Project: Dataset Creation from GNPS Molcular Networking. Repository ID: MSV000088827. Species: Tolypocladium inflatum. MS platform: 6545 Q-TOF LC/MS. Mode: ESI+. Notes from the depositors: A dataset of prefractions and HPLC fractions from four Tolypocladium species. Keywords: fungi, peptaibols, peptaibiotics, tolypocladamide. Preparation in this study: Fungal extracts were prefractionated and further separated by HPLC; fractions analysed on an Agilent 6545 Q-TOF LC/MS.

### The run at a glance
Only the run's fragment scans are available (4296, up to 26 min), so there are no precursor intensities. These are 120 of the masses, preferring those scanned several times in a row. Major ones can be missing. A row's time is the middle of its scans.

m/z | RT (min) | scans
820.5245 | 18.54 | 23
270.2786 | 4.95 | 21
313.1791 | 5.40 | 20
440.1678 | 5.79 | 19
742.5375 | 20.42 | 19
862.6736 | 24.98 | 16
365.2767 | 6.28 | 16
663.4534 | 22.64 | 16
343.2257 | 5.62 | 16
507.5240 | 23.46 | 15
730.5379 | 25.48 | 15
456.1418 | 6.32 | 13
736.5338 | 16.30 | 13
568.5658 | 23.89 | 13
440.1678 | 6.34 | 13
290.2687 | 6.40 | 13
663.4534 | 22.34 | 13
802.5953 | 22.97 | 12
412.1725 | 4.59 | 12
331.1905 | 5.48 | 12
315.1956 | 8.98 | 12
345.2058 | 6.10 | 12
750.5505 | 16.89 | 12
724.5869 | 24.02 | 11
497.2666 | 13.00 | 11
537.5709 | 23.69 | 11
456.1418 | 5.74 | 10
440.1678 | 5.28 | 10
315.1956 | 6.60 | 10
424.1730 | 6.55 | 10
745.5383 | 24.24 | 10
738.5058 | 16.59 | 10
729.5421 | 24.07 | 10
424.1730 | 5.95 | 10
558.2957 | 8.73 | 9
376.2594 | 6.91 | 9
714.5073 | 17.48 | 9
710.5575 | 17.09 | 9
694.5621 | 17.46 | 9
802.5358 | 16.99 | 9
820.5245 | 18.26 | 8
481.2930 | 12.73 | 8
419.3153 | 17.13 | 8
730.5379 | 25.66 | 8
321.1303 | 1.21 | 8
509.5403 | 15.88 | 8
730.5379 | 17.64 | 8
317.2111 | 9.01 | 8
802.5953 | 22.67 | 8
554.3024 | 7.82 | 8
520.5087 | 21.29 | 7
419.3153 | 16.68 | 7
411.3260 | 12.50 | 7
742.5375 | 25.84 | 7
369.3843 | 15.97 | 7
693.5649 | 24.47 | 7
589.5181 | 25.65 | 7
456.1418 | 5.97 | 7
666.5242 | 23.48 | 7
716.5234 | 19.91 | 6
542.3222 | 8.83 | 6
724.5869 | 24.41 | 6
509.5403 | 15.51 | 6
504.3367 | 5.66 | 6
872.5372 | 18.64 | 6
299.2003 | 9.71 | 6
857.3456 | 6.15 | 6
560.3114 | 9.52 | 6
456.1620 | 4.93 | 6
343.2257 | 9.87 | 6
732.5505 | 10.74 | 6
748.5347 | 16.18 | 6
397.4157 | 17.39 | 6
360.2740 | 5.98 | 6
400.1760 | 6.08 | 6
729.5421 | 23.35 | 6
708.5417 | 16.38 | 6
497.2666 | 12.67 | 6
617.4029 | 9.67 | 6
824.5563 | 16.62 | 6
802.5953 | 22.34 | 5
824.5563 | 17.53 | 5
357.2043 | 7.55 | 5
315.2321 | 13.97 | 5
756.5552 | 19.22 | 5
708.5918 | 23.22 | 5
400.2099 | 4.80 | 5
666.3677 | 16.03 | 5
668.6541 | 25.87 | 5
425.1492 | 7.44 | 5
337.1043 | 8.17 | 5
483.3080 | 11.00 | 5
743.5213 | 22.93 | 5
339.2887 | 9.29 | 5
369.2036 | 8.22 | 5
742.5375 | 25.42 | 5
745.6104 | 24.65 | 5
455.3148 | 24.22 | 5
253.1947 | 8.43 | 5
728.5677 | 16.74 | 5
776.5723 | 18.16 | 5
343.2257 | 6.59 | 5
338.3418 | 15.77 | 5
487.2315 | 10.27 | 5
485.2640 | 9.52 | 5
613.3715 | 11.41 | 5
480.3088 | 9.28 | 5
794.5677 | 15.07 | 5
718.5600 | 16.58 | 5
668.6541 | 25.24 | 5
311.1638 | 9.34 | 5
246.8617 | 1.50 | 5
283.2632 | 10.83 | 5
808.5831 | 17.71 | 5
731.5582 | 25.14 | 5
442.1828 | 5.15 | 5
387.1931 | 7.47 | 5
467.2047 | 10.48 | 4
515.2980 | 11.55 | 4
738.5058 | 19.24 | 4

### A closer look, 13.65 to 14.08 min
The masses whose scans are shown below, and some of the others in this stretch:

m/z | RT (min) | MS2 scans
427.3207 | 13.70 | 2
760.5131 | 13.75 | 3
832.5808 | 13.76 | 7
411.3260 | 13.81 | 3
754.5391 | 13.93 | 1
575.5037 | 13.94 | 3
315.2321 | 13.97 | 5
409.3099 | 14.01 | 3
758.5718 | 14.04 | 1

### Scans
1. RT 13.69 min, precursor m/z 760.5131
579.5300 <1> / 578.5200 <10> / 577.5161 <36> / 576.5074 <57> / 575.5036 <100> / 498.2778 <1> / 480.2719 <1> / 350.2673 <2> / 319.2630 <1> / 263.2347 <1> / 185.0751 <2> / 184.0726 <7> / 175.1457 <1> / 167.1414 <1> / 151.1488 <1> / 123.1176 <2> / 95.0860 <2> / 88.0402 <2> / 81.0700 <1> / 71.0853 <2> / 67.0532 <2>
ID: Level 3: PS 34:2 | C40H74NO10P | [M+H]+. Only the total of carbons and double bonds is known.
Fragment ions:
  575.5036: C37H67O4+

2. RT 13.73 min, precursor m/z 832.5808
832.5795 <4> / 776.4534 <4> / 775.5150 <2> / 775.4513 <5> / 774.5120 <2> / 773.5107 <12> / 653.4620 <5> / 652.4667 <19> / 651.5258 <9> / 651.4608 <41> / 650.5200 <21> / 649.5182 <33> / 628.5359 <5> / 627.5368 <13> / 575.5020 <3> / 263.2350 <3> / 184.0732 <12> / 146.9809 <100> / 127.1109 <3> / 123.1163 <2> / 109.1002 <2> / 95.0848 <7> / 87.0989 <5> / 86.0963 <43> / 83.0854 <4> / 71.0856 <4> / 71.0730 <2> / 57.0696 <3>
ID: Likely formula C46H84NO8P ([M+Na]+, ion C46H84NNaO8P+). Class: Glycerophospholipids.
Fragment ions:
  71.0856: C5H11+
  83.0854: C6H11+
  86.0963: C5H12N+
  95.0848: C7H11+
  146.9809: C2H5NaO4P+
  773.5107: C43H75NaO8P+ (C3H9N lost)
  832.5795: C46H84NNaO8P+ precursor

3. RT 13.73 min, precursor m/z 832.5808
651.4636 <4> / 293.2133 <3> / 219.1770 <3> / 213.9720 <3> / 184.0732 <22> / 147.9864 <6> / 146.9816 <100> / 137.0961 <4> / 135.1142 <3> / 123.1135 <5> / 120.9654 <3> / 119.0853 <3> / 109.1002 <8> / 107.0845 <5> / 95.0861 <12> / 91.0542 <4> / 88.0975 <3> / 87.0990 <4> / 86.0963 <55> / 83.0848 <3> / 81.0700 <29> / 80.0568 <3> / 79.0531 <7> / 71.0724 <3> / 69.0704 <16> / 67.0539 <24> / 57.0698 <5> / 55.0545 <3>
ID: Likely formula C46H84NO8P ([M+Na]+, ion C46H84NNaO8P+). Class: Glycerophospholipids.
Fragment ions:
  57.0698: C4H9+
  67.0539: C5H7+
  69.0704: C5H9+
  81.0700: C6H9+
  86.0963: C5H12N+
  91.0542: C7H7+
  95.0861: C7H11+
  109.1002: C8H13+
  146.9816: C2H5NaO4P+

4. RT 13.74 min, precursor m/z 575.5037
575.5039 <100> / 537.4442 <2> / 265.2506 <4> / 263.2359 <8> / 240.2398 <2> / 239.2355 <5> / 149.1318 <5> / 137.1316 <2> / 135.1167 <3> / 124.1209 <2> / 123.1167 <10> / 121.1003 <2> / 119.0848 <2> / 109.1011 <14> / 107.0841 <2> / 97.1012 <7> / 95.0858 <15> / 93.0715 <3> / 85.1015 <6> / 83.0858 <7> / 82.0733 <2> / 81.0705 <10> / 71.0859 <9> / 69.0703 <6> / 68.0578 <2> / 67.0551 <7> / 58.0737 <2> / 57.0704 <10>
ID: Likely formula C37H68O5 ([M+H-H2O]+, ion C37H67O4+).
Fragment ions:
  57.0704: C4H9+
  67.0551: C5H7+
  69.0703: C5H9+
  71.0859: C5H11+
  81.0705: C6H9+
  83.0858: C6H11+
  85.1015: C6H13+
  95.0858: C7H11+
  97.1012: C7H13+
  109.1011: C8H13+
  119.0848: C9H11+
  121.1003: C9H13+
  123.1167: C9H15+
  135.1167: C10H15+
  137.1316: C10H17+
  149.1318: C11H17+
  263.2359: C18H31O+
  575.5039: C37H67O4+ precursor

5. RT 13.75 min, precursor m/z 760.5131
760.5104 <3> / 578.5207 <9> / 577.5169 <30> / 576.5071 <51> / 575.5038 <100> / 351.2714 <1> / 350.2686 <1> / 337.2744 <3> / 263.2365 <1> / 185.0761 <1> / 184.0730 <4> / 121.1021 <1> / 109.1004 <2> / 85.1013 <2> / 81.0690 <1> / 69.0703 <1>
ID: phosphatidylserine; PS 34:2; C40H74NO10P; [M+H]+.
Fragment ions:
  575.5038: C37H67O4+
  760.5104: C40H75NO10P+ precursor

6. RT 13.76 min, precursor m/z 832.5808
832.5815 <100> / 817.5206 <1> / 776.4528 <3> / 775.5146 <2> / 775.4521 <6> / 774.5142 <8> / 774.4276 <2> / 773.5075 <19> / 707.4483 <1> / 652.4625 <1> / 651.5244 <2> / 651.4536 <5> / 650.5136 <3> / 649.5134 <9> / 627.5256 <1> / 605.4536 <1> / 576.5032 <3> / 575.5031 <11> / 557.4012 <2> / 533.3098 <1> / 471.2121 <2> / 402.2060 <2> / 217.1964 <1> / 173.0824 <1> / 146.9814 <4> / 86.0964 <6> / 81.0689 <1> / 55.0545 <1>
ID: Likely formula C46H84NO8P ([M+Na]+, ion C46H84NNaO8P+). Class: Glycerophospholipids. A better scan would help confirm this.
Fragment ions:
  55.0545: C4H7+
  81.0689: C6H9+
  86.0964: C5H12N+
  146.9814: C2H5NaO4P+
  471.2121: C21H37NaO8P+
  575.5031: C37H67O4+
  773.5075: C43H75NaO8P+ (C3H9N lost)
  832.5815: C46H84NNaO8P+ precursor

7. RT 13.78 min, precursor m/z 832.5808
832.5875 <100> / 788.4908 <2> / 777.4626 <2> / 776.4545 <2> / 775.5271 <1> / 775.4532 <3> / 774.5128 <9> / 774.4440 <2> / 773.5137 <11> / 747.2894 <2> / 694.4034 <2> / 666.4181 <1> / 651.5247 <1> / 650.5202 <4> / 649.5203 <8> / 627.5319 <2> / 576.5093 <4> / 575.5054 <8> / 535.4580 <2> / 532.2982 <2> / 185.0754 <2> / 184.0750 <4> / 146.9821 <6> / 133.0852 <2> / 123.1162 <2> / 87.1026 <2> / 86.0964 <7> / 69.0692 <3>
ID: Ion formula probably C46H84NNaO8P+. A better scan would help confirm this.
Fragment ions:
  69.0692: C5H9+
  86.0964: C5H12N+
  123.1162: C9H15+
  146.9821: C2H5NaO4P+
  184.0750: C12H10NO+
  575.5054: C37H67O4+
  627.5319: C39H72NaO4+
  649.5203: C43H69O4+
  832.5875: C46H84NNaO8P+ precursor

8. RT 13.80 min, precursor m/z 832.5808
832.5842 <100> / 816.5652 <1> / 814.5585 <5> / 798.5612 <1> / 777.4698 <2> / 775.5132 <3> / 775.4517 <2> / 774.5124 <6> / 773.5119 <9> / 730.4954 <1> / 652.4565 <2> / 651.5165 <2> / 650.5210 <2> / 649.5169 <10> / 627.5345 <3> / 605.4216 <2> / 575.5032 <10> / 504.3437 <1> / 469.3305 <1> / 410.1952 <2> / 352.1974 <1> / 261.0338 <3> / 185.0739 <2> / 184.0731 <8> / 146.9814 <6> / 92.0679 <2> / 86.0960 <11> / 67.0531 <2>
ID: Likely formula C46H84NO8P ([M+Na]+, ion C46H84NNaO8P+). A better scan would help confirm this.
Fragment ions:
  86.0960: C5H12N+
  146.9814: C2H5NaO4P+
  469.3305: C30H45O4+
  575.5032: C37H67O4+
  605.4216: C35H60NO5P+•
  627.5345: C41H71O4+
  832.5842: C46H84NNaO8P+ precursor

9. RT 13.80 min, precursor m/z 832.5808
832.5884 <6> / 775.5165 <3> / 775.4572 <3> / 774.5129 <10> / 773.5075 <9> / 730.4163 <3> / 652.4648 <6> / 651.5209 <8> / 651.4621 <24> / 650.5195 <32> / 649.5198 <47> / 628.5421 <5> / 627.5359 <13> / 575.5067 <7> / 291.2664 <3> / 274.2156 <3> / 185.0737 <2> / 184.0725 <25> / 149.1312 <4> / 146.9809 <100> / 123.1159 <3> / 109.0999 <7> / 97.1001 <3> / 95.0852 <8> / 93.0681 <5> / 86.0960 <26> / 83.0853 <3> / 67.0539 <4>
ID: Likely formula C46H84NO8P ([M+Na]+, ion C46H84NNaO8P+). Class: Glycerophospholipids. A better scan would help confirm this.
Fragment ions:
  67.0539: C5H7+
  86.0960: C5H12N+
  95.0852: C7H11+
  146.9809: C2H5NaO4P+
  627.5359: C41H71O4+
  649.5198: C43H69O4+
  773.5075: C43H75NaO8P+ (C3H9N lost)
  832.5884: C46H84NNaO8P+ precursor

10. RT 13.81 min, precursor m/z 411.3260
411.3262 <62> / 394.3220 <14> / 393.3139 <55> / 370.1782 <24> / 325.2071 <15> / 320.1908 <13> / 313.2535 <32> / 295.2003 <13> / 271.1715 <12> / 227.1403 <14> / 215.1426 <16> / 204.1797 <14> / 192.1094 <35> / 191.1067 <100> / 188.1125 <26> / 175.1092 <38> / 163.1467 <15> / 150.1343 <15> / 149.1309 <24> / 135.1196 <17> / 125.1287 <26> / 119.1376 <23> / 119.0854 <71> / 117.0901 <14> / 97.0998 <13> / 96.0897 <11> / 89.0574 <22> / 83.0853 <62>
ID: Ion formula C28H43O2+; adduct and structure open.

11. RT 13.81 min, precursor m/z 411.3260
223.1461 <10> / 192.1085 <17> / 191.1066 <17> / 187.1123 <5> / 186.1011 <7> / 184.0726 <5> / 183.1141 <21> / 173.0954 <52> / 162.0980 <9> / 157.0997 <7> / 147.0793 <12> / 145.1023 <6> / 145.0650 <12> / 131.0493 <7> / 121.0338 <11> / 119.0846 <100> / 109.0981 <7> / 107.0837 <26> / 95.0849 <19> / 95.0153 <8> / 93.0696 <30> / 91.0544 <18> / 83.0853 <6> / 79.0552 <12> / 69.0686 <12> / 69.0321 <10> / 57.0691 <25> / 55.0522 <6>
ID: Ion formula C28H43O2+; adduct and structure open.
Fragment ions:
  57.0691: C4H9+
  79.0552: C6H7+
  83.0853: C6H11+
  91.0544: C7H7+
  93.0696: C7H9+
  95.0849: C7H11+
  119.0846: C9H11+
  131.0493: C9H7O+
  145.0650: C10H9O+
  173.0954: C12H13O+
  187.1123: C13H15O+
  191.1066: C12H15O2+

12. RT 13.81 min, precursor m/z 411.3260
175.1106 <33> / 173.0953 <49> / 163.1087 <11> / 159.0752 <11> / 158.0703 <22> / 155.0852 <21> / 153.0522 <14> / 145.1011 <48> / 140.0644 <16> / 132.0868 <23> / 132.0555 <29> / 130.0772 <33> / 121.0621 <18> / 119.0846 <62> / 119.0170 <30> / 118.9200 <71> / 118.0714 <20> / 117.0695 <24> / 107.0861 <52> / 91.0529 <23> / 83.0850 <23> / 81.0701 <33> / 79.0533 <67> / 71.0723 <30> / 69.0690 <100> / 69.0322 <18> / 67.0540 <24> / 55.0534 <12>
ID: Ion formula C28H43O2+; adduct and structure open.
Fragment ions:
  55.0534: C4H7+
  67.0540: C5H7+
  69.0690: C5H9+
  79.0533: C6H7+
  81.0701: C6H9+
  83.0850: C6H11+
  107.0861: C8H11+
  117.0695: C9H9+
  119.0846: C9H11+
  130.0772: C10H10+•
  145.1011: C11H13+
  155.0852: C12H11+
  173.0953: C12H13O+

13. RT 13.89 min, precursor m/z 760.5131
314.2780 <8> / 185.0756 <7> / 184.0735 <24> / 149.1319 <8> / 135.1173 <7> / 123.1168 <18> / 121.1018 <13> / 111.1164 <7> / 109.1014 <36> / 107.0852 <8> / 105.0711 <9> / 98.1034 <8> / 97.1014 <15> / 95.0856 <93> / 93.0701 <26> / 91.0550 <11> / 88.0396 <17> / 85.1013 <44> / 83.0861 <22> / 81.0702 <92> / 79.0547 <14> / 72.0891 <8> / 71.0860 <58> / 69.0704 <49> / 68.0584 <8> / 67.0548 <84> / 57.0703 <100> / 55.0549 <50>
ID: Likely the lipid PS 34:2 (C40H74NO10P, [M+H]+).
Fragment ions:
  55.0549: C4H7+
  57.0703: C4H9+
  67.0548: C5H7+
  69.0704: C5H9+
  71.0860: C5H11+
  79.0547: C6H7+
  81.0702: C6H9+
  83.0861: C6H11+
  85.1013: C6H13+
  88.0396: C3H6NO2+
  91.0550: C7H7+
  93.0701: C7H9+
  95.0856: C7H11+
  97.1014: C7H13+
  107.0852: C8H11+
  109.1014: C8H13+
  111.1164: C8H15+
  121.1018: C9H13+
  123.1168: C9H15+
  135.1173: C10H15+
  149.1319: C11H17+
  184.0735: C5H15NO4P+

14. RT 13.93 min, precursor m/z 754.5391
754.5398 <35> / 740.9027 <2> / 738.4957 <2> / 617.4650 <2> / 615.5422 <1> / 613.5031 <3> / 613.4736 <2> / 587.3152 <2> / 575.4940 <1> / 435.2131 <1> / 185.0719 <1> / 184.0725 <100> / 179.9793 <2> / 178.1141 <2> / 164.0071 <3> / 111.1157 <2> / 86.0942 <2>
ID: phosphatidylcholine; PC 34:4; C42H76NO8P; [M+H]+.
Fragment ions:
  184.0725: C5H15NO4P+
  754.5398: C42H77NO8P+ precursor

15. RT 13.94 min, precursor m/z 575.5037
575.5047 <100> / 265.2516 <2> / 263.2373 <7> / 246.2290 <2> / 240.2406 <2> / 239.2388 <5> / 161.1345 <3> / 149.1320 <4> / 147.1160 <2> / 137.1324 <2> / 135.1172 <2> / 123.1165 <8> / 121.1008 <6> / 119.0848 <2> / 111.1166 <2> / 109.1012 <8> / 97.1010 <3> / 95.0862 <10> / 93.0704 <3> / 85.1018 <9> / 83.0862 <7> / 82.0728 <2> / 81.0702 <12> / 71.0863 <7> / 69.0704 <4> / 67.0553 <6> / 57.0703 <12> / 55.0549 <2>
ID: Likely formula C37H68O5 ([M+H-H2O]+, ion C37H67O4+). Class: Glycerolipids.
Fragment ions:
  55.0549: C4H7+
  57.0703: C4H9+
  69.0704: C5H9+
  71.0863: C5H11+
  81.0702: C6H9+
  83.0862: C6H11+
  85.1018: C6H13+
  93.0704: C7H9+
  95.0862: C7H11+
  97.1010: C7H13+
  109.1012: C8H13+
  111.1166: C8H15+
  119.0848: C9H11+
  121.1008: C9H13+
  123.1165: C9H15+
  135.1172: C10H15+
  137.1324: C10H17+
  147.1160: C11H15+
  149.1320: C11H17+
  263.2373: C18H31O+
  265.2516: C18H33O+
  575.5047: C37H67O4+ precursor

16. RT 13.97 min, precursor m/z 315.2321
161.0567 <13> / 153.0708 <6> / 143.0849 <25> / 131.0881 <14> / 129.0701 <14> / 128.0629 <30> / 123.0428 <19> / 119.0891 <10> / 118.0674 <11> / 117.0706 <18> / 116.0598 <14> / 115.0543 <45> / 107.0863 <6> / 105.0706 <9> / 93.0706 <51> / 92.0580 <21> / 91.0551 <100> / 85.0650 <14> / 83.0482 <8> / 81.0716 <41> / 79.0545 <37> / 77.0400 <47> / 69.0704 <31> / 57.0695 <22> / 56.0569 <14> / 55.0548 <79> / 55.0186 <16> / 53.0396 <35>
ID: Likely formula C21H30O2 ([M+H]+, ion C21H31O2+).
Fragment ions:
  53.0396: C4H5+
  55.0186: C3H3O+
  55.0548: C4H7+
  57.0695: C4H9+
  69.0704: C5H9+
  79.0545: C6H7+
  83.0482: C5H7O+
  85.0650: C5H9O+
  91.0551: C7H7+
  93.0706: C7H9+
  105.0706: C8H9+
  107.0863: C8H11+
  115.0543: C9H7+
  117.0706: C9H9+
  128.0629: C10H8+•
  129.0701: C10H9+
  143.0849: C11H11+
  153.0708: C12H9+

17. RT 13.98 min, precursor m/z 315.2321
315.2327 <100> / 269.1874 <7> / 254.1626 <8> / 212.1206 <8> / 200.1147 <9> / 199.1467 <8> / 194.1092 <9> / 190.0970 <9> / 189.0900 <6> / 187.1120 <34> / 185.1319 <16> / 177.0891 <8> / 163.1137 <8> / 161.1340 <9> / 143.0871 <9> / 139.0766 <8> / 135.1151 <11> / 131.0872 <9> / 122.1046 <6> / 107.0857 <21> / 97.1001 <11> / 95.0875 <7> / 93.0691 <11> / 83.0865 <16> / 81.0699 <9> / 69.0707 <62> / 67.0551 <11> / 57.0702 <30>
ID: Ion formula C21H31O2+; adduct and structure open.
Fragment ions:
  57.0702: C4H9+
  67.0551: C5H7+
  69.0707: C5H9+
  81.0699: C6H9+
  83.0865: C6H11+
  93.0691: C7H9+
  107.0857: C8H11+
  185.1319: C14H17+
  187.1120: C13H15O+
  189.0900: C12H13O2+
  315.2327: C21H31O2+ precursor

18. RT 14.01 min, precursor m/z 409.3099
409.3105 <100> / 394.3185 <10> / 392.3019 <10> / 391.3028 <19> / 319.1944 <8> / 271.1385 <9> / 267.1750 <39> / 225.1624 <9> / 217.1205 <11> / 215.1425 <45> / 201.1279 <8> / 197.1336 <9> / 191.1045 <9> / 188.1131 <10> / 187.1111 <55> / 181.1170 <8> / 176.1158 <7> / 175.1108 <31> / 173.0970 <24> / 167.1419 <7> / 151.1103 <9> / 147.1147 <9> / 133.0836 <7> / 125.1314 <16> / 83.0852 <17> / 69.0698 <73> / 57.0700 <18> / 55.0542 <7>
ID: Ion formula probably C28H41O2+.
Fragment ions:
  55.0542: C4H7+
  57.0700: C4H9+
  69.0698: C5H9+
  83.0852: C6H11+
  173.0970: C12H13O+
  175.1108: C12H15O+
  187.1111: C13H15O+
  201.1279: C14H17O+
  215.1425: C15H19O+
  267.1750: C19H23O+
  409.3105: C28H41O2+ precursor

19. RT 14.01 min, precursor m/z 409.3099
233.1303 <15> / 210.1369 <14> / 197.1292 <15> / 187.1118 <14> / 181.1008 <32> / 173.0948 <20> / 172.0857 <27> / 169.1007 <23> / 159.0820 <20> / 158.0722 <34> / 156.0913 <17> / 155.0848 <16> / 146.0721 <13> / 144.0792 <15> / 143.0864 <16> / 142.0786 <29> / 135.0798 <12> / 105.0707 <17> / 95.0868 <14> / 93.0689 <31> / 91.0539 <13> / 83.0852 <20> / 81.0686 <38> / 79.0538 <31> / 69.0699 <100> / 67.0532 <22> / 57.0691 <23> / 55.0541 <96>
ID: By mass alone: 169.1007 C13H13+, 91.0539 C7H7+, 83.0852 C6H11+, 79.0538 C6H7+, 69.0699 C5H9+, 55.0541 C4H7+. Formula: undetermined. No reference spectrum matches.

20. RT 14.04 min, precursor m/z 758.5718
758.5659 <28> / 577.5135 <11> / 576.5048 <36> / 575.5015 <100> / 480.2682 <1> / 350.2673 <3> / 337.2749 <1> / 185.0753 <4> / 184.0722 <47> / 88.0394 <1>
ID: Ion formula C42H81NO8P+; adduct and structure open. Class: Glycerophospholipids.
Fragment ions:
  575.5015: C37H67O4+
  758.5659: C42H81NO8P+ precursor

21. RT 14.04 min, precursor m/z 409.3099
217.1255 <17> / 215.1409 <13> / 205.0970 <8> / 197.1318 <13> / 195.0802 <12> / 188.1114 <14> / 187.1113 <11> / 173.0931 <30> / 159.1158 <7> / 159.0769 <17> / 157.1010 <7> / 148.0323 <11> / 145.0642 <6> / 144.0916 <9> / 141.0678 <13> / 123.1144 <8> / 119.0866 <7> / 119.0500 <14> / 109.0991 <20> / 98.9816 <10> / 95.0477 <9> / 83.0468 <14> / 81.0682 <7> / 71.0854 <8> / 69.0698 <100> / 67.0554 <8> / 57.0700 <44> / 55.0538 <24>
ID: Ion formula probably C28H41O2+. A better scan would help confirm this.
Fragment ions:
  55.0538: C4H7+
  57.0700: C4H9+
  69.0698: C5H9+
  71.0854: C5H11+
  119.0500: C8H7O+
  145.0642: C10H9O+
  157.1010: C12H13+
  187.1113: C13H15O+
  195.0802: C14H11O+
  197.1318: C15H17+

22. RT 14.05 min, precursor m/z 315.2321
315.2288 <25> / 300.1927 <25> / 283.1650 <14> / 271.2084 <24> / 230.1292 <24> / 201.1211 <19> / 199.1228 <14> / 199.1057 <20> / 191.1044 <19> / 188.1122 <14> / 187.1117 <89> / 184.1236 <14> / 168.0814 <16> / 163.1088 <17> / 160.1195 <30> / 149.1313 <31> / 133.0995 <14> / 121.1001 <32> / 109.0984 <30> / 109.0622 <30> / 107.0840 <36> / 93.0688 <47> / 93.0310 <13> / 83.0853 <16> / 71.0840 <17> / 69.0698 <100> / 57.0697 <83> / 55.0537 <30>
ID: Ion formula C21H31O2+; adduct and structure open.

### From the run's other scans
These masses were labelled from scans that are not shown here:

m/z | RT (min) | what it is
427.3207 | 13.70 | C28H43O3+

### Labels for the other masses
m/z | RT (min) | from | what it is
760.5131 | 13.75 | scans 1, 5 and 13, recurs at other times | PS 34:2, C40H74NO10P [M+H]+ (perhaps background, or a peak's tail)
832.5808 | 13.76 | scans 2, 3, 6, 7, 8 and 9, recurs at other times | probably C46H84NO8P [M+Na]+ (perhaps background, or a peak's tail)
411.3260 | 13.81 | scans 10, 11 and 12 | probably C28H43O2+
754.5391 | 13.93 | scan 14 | PC 34:4, C42H76NO8P [M+H]+
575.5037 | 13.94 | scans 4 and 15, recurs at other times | probably C37H68O5 [M+H-H2O]+ (perhaps background, or a peak's tail)
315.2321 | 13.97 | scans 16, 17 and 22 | probably C21H30O2 [M+H]+
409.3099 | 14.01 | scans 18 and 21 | tentatively C28H41O2+
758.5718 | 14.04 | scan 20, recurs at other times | C42H81NO8P+ (perhaps background, or a peak's tail)